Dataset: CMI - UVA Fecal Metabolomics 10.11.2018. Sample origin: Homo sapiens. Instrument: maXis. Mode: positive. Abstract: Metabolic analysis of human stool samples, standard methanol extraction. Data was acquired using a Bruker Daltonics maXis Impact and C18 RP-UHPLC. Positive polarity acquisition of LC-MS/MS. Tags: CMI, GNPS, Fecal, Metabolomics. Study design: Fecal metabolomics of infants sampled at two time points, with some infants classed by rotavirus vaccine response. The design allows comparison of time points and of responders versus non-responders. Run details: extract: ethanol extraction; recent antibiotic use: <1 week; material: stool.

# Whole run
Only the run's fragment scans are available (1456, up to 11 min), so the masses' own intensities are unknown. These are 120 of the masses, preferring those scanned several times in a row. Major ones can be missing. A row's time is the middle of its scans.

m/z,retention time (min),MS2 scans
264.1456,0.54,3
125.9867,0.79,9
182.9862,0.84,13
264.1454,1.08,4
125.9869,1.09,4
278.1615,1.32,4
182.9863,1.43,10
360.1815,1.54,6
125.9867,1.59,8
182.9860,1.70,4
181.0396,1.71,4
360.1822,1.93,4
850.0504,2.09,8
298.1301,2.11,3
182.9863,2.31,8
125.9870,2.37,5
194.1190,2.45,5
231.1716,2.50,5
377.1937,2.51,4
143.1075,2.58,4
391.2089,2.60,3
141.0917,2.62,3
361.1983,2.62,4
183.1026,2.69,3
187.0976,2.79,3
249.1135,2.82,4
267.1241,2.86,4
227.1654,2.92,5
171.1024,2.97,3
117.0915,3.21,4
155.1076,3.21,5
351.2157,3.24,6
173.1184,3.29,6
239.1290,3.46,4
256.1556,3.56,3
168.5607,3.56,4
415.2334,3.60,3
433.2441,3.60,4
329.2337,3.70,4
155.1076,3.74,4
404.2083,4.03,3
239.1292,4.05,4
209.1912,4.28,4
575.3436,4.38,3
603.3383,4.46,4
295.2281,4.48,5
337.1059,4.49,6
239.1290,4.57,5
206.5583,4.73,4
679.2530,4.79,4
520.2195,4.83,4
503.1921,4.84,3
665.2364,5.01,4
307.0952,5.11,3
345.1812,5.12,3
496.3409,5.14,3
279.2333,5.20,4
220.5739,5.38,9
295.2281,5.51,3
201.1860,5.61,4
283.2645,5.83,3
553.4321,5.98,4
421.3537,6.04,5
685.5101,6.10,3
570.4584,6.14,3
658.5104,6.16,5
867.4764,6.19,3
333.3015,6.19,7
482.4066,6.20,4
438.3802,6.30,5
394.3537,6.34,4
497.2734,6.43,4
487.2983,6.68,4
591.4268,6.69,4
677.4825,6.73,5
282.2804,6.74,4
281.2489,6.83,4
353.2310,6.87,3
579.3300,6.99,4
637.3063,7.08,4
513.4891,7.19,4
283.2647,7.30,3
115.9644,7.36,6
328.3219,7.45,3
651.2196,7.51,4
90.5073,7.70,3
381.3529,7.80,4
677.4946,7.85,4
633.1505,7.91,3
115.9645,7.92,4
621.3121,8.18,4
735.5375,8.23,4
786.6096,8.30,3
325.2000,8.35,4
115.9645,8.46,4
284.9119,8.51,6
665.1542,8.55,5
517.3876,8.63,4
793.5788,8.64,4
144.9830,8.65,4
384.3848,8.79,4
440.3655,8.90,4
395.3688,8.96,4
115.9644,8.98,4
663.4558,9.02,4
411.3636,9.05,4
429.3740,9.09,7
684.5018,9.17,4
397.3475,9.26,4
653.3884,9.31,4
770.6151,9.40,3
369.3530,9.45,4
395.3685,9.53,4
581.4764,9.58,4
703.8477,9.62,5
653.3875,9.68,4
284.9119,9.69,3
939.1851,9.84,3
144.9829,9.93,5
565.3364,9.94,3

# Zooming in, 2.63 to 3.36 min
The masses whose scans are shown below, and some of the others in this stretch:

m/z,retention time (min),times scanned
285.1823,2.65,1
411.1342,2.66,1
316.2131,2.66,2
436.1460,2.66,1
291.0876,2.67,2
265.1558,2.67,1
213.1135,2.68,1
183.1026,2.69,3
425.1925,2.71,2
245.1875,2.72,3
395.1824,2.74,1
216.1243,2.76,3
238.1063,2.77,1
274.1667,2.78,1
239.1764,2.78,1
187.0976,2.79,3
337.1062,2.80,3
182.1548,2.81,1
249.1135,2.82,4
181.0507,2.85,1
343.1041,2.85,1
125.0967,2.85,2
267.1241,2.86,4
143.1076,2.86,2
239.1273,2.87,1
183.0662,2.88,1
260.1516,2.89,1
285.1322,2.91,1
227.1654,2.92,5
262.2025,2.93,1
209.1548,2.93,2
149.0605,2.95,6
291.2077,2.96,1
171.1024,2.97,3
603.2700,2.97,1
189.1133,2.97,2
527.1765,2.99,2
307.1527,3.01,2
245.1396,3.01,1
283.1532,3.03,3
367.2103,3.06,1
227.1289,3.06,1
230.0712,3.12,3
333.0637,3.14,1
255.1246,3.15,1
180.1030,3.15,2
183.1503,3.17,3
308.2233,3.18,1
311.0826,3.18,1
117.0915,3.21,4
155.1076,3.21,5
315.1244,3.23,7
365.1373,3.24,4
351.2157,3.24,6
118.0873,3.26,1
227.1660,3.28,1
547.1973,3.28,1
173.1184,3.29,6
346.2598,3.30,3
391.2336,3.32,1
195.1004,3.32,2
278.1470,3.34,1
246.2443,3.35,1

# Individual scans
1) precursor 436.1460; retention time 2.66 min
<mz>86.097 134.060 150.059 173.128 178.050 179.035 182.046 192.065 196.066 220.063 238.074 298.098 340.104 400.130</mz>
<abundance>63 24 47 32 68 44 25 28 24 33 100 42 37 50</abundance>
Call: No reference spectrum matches. No formula scored well. Low-mass fragments fit 86.097 C5H12N+.

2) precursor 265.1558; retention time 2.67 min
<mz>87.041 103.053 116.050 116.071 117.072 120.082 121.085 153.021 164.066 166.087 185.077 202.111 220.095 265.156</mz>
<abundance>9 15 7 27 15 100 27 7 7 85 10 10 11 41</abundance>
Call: Ion C14H21N2O3+, likely [M+H]+ of C14H20N2O3; structure open. Confidence 0.83. Likely class: Carboxylic acids and derivatives.
Candidates for C14H20N2O3 [M+H]+, with the chance of each:
  2-(5-aminopentanoylamino)-3-phenylpropanoic acid, NCCCCC(=O)NC(Cc1ccccc1)C(=O)O: 0.31
  2-(4-aminopentanoylamino)-3-phenylpropanoic acid, CC(N)CCC(=O)NC(Cc1ccccc1)C(=O)O: 0.04
  Phenamide, CC(C)(N)CC(=O)NC(Cc1ccccc1)C(=O)O: 0.03
  other: 0.62
Assigned peaks:
  265.156 = precursor
  166.087 = C9H12NO2+
  120.082 = C8H10N+
  116.071 = C5H10NO2+
  116.050 = C8H6N+
  103.053 = C8H7+

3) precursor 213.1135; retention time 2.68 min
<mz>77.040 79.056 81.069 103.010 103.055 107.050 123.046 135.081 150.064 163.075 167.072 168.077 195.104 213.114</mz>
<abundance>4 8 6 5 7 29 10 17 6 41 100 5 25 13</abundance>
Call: [M+H]+ of C11H16O4; best candidate, uncertain: 4-(3-hydroxypropyl)-2,6-dimethoxyphenol, COc1cc(CCCO)cc(OC)c1O. Confidence 0.64. Likely class: Phenols.
Candidates for C11H16O4 [M+H]+, with the chance of each:
  4-(3-hydroxypropyl)-2,6-dimethoxyphenol, COc1cc(CCCO)cc(OC)c1O: 0.64
  other: 0.36
Assigned peaks:
  213.114 = precursor
  167.072 = C9H11O3+
  163.075 = C10H11O2+
  135.081 = C9H11O+
  107.050 = C7H7O+
  103.055 = C8H7+
  81.069 = C6H9+
  79.056 = C6H7+
  77.040 = C6H5+

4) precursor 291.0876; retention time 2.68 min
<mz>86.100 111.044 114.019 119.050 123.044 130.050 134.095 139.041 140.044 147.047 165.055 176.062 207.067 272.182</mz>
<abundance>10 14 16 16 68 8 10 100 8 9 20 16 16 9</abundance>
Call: Ion formula C15H15O6+; adduct and structure open. Confidence 1.00. Likely class: Flavonoids.
Candidates for C15H14O6 [M+H]+, with the chance of each:
  epicatechin, Oc1cc(O)c2c(c1)OC(c1ccc(O)c(O)c1)C(O)C2: 0.26
  3`,4,4`,5,7-Pentahydroxyflavan, Oc1cc(O)c2c(c1)OC(c1ccc(O)c(O)c1)CC2O: 0.03
  other: 0.71
Assigned peaks:
  207.067 = C11H11O4+
  176.062 = C14H8+•
  165.055 = C9H9O3+
  123.044 = C7H7O2+
  119.050 = C8H7O+
  111.044 = C6H7O2+

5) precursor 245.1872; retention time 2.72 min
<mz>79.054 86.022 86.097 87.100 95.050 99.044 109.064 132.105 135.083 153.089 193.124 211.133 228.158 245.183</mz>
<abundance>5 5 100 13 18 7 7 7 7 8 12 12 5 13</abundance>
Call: [M+H]+ of C12H24N2O3; a weak lead is Leucylleucine, CC(C)CC(N)C(=O)NC(CC(C)C)C(=O)O or something close to it. Confidence 0.56. Likely class: Carboxylic acids and derivatives.
Candidates for C12H24N2O3 [M+H]+, with the chance of each:
  Leucylleucine, CC(C)CC(N)C(=O)NC(CC(C)C)C(=O)O: 0.22
  H-Leu-Ile-OH, CCC(C)C(NC(=O)C(N)CC(C)C)C(=O)O: 0.10
  other: 0.68
Assigned peaks:
  228.158 = C12H22NO3+
  99.044 = C5H7O2+
  95.050 = C6H7O+
  86.097 = C5H12N+
  79.054 = C6H7+

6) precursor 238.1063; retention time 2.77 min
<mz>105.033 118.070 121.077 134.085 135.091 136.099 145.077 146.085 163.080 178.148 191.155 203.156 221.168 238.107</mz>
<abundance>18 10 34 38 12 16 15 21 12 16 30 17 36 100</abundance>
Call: Ion formula probably C12H16NO4+. This scan alone may not settle the call. Some main peaks are unassigned, so the spectrum may be mixed.

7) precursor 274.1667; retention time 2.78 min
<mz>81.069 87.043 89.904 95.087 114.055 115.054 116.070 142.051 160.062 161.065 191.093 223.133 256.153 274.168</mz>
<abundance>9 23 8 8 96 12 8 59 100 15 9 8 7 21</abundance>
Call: Ion C13H24NO5+, likely [M+H]+ of C13H23NO5; structure open. Confidence 0.93. Likely class: Carboxylic acids and derivatives.
Candidates for C13H23NO5 [M+H]+, with the chance of each:
  CCCCCC(=O)CC(NCCCC(=O)O)C(=O)O (in silico): 0.21
  other: 0.79
Assigned peaks:
  274.168 = precursor
  191.093 = C8H15O5+
  142.051 = C6H8NO3+
  116.070 = C5H10NO2+
  115.054 = C9H7+
  114.055 = C5H8NO2+
  95.087 = C7H11+
  87.043 = C4H7O2+
  81.069 = C6H9+

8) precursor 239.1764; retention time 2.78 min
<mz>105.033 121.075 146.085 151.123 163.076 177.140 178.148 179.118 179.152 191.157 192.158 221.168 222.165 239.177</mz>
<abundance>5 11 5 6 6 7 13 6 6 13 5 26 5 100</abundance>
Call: Ion formula probably C13H23N2O2+.

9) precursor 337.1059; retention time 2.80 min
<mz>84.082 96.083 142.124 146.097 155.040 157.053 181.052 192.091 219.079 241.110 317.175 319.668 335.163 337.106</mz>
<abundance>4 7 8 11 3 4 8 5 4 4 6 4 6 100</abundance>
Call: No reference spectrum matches. No formula scored well. Low-mass fragments fit 146.097 C10H12N+, 142.124 C8H16NO+.

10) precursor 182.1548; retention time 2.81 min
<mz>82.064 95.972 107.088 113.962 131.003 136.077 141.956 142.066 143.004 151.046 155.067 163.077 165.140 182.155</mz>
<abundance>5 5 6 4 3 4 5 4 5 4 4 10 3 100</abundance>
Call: Ion formula probably C11H20NO+.

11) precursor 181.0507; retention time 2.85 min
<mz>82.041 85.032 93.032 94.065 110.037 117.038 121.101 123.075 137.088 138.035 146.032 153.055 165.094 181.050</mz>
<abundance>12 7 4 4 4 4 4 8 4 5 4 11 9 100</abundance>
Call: Ion formula probably C9H9O4+.

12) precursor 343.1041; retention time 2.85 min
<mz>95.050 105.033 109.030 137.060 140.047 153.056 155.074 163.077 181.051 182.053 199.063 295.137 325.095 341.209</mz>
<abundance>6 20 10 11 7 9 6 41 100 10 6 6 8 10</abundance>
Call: Ion C15H19O9+, likely [M+H-H2O]+ of C15H20O10; structure open. This scan alone may not settle the call. Confidence 0.75.
Candidates for C15H20O10 [M+H-H2O]+, with the chance of each:
  COc1cc(C(=O)OCC2OC(O)C(O)C(O)C2O)cc(OC)c1O: 0.30
  Benzoic acid + 1O, 2MeO, O-Hex, COc1cc(C(=O)OC2OC(CO)C(O)C(O)C2O)cc(OC)c1O: 0.06
  other: 0.64
Assigned peaks:
  181.051 = C9H9O4+
  153.056 = C8H9O3+
  137.060 = C8H9O2+
  105.033 = C7H5O+
  95.050 = C6H7O+

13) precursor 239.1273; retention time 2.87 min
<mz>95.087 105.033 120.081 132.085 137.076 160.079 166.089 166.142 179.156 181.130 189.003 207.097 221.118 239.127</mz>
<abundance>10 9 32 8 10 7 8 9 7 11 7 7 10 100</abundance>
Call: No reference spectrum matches. No formula scored well. Low-mass fragments fit 120.081 C8H10N+, 95.087 C7H11+.

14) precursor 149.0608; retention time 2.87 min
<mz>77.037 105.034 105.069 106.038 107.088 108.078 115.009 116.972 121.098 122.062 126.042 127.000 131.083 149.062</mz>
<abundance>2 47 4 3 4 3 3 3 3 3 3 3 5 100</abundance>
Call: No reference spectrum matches. Ranked ion formulas (unconfirmed): C9H9O2+, score 0.19.

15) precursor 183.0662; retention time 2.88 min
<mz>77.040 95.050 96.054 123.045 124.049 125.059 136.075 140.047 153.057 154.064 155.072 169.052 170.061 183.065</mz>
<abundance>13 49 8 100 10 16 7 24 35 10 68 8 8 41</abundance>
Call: [M+H]+ of C9H10O4; best candidate, uncertain: Syringaldehyde, COc1cc(C=O)cc(OC)c1O. Confidence 0.64. Likely class: Phenols. This scan alone may not settle the call.
Candidates for C9H10O4 [M+H]+, with the chance of each:
  Syringaldehyde, COc1cc(C=O)cc(OC)c1O: 0.64
  other: 0.36
Assigned peaks:
  183.065 = precursor
  140.047 = C7H8O3+•
  125.059 = C7H9O2+
  123.045 = C7H7O2+
  95.050 = C6H7O+
  77.040 = C6H5+

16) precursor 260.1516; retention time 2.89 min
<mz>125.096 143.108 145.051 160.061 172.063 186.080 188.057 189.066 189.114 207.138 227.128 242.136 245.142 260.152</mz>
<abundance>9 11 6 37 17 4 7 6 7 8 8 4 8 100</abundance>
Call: [M+H]+ of C13H17N5O; best candidate, uncertain: 1,N6-Hydroxy-epoxyoctenal-adenine, CCCCCC(O)c1cnc2c3[nH]cnc3ncn12. Confidence 0.58. Likely class: Imidazopyrimidines.
Candidates for C13H17N5O [M+H]+, with the chance of each:
  1,N6-Hydroxy-epoxyoctenal-adenine, CCCCCC(O)c1cnc2c3[nH]cnc3ncn12: 0.58
  other: 0.42
Assigned peaks:
  260.152 = precursor
  207.138 = C11H17N3O+•
  189.114 = C10H13N4+
  189.066 = C8H7N5O+•
  188.057 = C8H6N5O+
  186.080 = C11H10N2O+•
  172.063 = C8H6N5+
  160.061 = C7H6N5+
  145.051 = C7H5N4+
  125.096 = C8H13O+

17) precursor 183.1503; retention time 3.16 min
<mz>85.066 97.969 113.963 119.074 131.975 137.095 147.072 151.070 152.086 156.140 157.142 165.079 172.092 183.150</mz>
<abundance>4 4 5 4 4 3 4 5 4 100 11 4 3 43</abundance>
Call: Ion formula C10H19N2O+; adduct and structure open. This scan alone may not settle the call. Some main peaks are unassigned, so the spectrum may be mixed.

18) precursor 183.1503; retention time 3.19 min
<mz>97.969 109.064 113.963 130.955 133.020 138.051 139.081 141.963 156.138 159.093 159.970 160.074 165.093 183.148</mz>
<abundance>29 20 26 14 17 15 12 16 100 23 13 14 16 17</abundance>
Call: Ion formula C10H19N2O+; adduct and structure open. This scan alone may not settle the call. Some main peaks are unassigned, so the spectrum may be mixed.

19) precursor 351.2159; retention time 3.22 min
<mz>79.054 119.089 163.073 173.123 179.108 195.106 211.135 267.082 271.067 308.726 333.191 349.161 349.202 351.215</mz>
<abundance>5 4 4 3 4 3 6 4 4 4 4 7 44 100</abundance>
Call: Ion formula probably C18H32NaO5+. This scan alone may not settle the call.

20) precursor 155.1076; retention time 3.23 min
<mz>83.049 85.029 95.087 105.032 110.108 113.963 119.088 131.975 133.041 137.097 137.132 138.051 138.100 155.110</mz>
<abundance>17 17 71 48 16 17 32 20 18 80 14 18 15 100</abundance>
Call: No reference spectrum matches. No formula scored well. Losses from the precursor: H2O to 137.097, C2H4O2 to 95.087. Low-mass fragments fit 137.097 C9H13O+, 95.087 C7H11+, 85.029 C4H5O2+.

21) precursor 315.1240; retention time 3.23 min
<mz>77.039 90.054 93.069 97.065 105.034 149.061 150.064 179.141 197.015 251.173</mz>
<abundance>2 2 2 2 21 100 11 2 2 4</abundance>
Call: [M+H]+ of C18H18O5; best candidate, uncertain: Diethylene glycol dibenzoate, O=C(OCCOCCOC(=O)c1ccccc1)c1ccccc1. Confidence 0.68. Likely class: Benzene and substituted derivatives. This scan alone may not settle the call.
Candidates for C18H18O5 [M+H]+, with the chance of each:
  Diethylene glycol dibenzoate, O=C(OCCOCCOC(=O)c1ccccc1)c1ccccc1: 0.68
  other: 0.32
Assigned peaks:
  149.061 = C9H9O2+
  105.034 = C7H5O+

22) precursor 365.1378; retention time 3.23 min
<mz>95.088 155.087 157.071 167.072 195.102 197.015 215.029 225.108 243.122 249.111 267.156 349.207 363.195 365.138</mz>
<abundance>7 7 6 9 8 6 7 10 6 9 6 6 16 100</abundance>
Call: Ion formula probably C20H22NaO5+. This scan alone may not settle the call.

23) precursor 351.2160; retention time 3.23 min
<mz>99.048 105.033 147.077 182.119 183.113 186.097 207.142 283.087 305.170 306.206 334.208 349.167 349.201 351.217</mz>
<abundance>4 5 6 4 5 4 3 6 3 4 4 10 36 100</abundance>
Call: Ion formula probably C18H32NaO5+. This scan alone may not settle the call.

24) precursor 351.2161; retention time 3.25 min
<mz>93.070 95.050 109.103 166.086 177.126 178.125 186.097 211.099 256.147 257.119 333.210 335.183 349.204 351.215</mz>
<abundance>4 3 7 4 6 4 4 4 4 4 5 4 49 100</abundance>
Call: Ion formula probably C18H32NaO5+. This scan alone may not settle the call.

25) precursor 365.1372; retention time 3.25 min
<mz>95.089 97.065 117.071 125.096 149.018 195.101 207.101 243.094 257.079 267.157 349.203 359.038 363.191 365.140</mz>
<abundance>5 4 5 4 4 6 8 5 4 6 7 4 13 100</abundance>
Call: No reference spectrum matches. No formula scored well.

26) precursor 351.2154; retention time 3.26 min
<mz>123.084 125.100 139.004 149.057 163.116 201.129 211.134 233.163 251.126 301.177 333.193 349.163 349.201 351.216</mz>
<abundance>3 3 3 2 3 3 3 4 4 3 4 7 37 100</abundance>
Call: Ion formula probably C18H32NaO5+. This scan alone may not settle the call.

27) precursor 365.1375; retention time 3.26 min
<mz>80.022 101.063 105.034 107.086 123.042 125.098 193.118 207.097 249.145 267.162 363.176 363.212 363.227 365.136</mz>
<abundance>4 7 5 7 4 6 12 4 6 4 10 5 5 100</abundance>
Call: Ion formula probably C20H22NaO5+. This scan alone may not settle the call.

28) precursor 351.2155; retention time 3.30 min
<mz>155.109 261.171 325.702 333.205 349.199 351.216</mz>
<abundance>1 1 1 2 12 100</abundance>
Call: Ion formula probably C18H32NaO5+.

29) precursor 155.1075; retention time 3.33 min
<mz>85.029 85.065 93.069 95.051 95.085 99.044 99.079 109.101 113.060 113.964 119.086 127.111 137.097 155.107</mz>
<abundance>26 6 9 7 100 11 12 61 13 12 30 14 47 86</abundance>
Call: Ion formula C9H15O2+; adduct and structure open. Confidence 1.00.
Assigned peaks:
  155.107 = precursor
  137.097 = C9H13O+
  127.111 = C8H15O+
  119.086 = C9H11+
  113.060 = C6H9O2+
  109.101 = C8H13+
  99.044 = C5H7O2+
  95.085 = C7H11+
  93.069 = C7H9+
  85.065 = C5H9O+
  85.029 = C4H5O2+

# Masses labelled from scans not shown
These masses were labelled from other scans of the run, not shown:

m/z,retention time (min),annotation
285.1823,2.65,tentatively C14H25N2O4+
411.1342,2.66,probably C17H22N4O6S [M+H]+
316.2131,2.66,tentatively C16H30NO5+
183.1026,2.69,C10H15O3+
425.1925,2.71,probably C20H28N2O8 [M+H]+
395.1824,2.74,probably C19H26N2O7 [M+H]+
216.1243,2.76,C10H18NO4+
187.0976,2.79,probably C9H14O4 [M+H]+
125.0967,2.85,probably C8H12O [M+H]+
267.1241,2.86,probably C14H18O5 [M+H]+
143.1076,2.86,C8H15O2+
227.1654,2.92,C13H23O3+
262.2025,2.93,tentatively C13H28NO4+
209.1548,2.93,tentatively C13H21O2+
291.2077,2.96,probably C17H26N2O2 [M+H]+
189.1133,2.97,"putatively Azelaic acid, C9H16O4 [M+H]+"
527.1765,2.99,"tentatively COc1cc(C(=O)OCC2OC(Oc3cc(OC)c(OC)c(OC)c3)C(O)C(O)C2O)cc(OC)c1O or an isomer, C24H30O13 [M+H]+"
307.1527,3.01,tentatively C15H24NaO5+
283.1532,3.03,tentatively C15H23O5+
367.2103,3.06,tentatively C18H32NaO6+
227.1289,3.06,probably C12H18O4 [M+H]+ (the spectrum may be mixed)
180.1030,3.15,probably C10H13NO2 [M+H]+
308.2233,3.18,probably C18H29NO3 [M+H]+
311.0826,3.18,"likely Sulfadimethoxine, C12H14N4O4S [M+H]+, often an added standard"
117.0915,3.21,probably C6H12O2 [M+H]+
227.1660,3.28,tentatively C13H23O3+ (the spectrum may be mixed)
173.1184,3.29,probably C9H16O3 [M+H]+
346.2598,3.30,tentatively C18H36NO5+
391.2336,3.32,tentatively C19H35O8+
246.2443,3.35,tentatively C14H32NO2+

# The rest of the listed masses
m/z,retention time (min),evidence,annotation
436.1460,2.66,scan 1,unlabelled
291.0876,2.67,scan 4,C15H15O6+
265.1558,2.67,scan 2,probably C14H20N2O3 [M+H]+
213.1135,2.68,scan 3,"tentatively 4-(3-hydroxypropyl)-2,6-dimethoxyphenol, C11H16O4 [M+H]+"
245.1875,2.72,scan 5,"tentatively Leucylleucine or an isomer, C12H24N2O3 [M+H]+"
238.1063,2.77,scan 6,tentatively C12H16NO4+ (the spectrum may be mixed)
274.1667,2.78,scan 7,probably C13H23NO5 [M+H]+
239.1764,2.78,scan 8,tentatively C13H23N2O2+
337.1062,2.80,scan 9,unlabelled
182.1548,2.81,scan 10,tentatively C11H20NO+
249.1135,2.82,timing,probably [M+H-H2O]+ of the molecule that gives 267.1241 (C14H18O5)
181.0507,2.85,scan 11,tentatively C9H9O4+
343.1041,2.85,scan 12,probably C15H20O10 [M+H-H2O]+
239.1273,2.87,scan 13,unlabelled
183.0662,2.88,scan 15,"tentatively Syringaldehyde, C9H10O4 [M+H]+"
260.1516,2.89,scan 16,"tentatively 1,N6-Hydroxy-epoxyoctenal-adenine, C13H17N5O [M+H]+"
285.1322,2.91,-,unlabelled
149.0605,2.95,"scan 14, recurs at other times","unlabelled (perhaps background, or a peak's tail)"
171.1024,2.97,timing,probably [M+H-H2O]+ of the molecule that gives 189.1133 (putatively Azelaic acid)
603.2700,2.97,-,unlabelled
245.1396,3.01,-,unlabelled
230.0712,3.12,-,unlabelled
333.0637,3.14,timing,"probably [M+Na]+ of the molecule that gives 311.0826 (likely Sulfadimethoxine), often an added standard"
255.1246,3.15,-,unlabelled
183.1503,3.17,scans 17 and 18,probably C10H19N2O+ (the spectrum may be mixed)
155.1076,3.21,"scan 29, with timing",probably [M+H-H2O]+ of the molecule that gives 173.1184 (C9H16O3)
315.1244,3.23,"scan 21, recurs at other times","tentatively Diethylene glycol dibenzoate, C18H18O5 [M+H]+, usually a lab contaminant (perhaps background, or a peak's tail)"
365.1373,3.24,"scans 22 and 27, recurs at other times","tentatively C20H22NaO5+ (perhaps background, or a peak's tail)"
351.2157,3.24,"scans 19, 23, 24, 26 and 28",tentatively C18H32NaO5+
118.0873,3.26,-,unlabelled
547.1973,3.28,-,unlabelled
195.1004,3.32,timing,probably [M+Na]+ of the molecule that gives 173.1184 (C9H16O3)
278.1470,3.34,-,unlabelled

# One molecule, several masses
- At 2.86 min, 2 masses probably come from one molecule, C14H18O5: 267.1241 [M+H]+ and 249.1135 [M+H-H2O]+.
- At 2.97 min, 2 masses probably come from one molecule, putatively Azelaic acid (C9H16O4): 189.1133 [M+H]+ and 171.1024 [M+H-H2O]+.
- At 3.18 min, 2 masses probably come from one molecule, likely Sulfadimethoxine (C12H14N4O4S), often an added standard: 311.0826 [M+H]+ and 333.0637 [M+Na]+.
- At 3.29 min, 3 masses probably come from one molecule, C9H16O3: 173.1184 [M+H]+, 195.1004 [M+Na]+ and 155.1076 [M+H-H2O]+.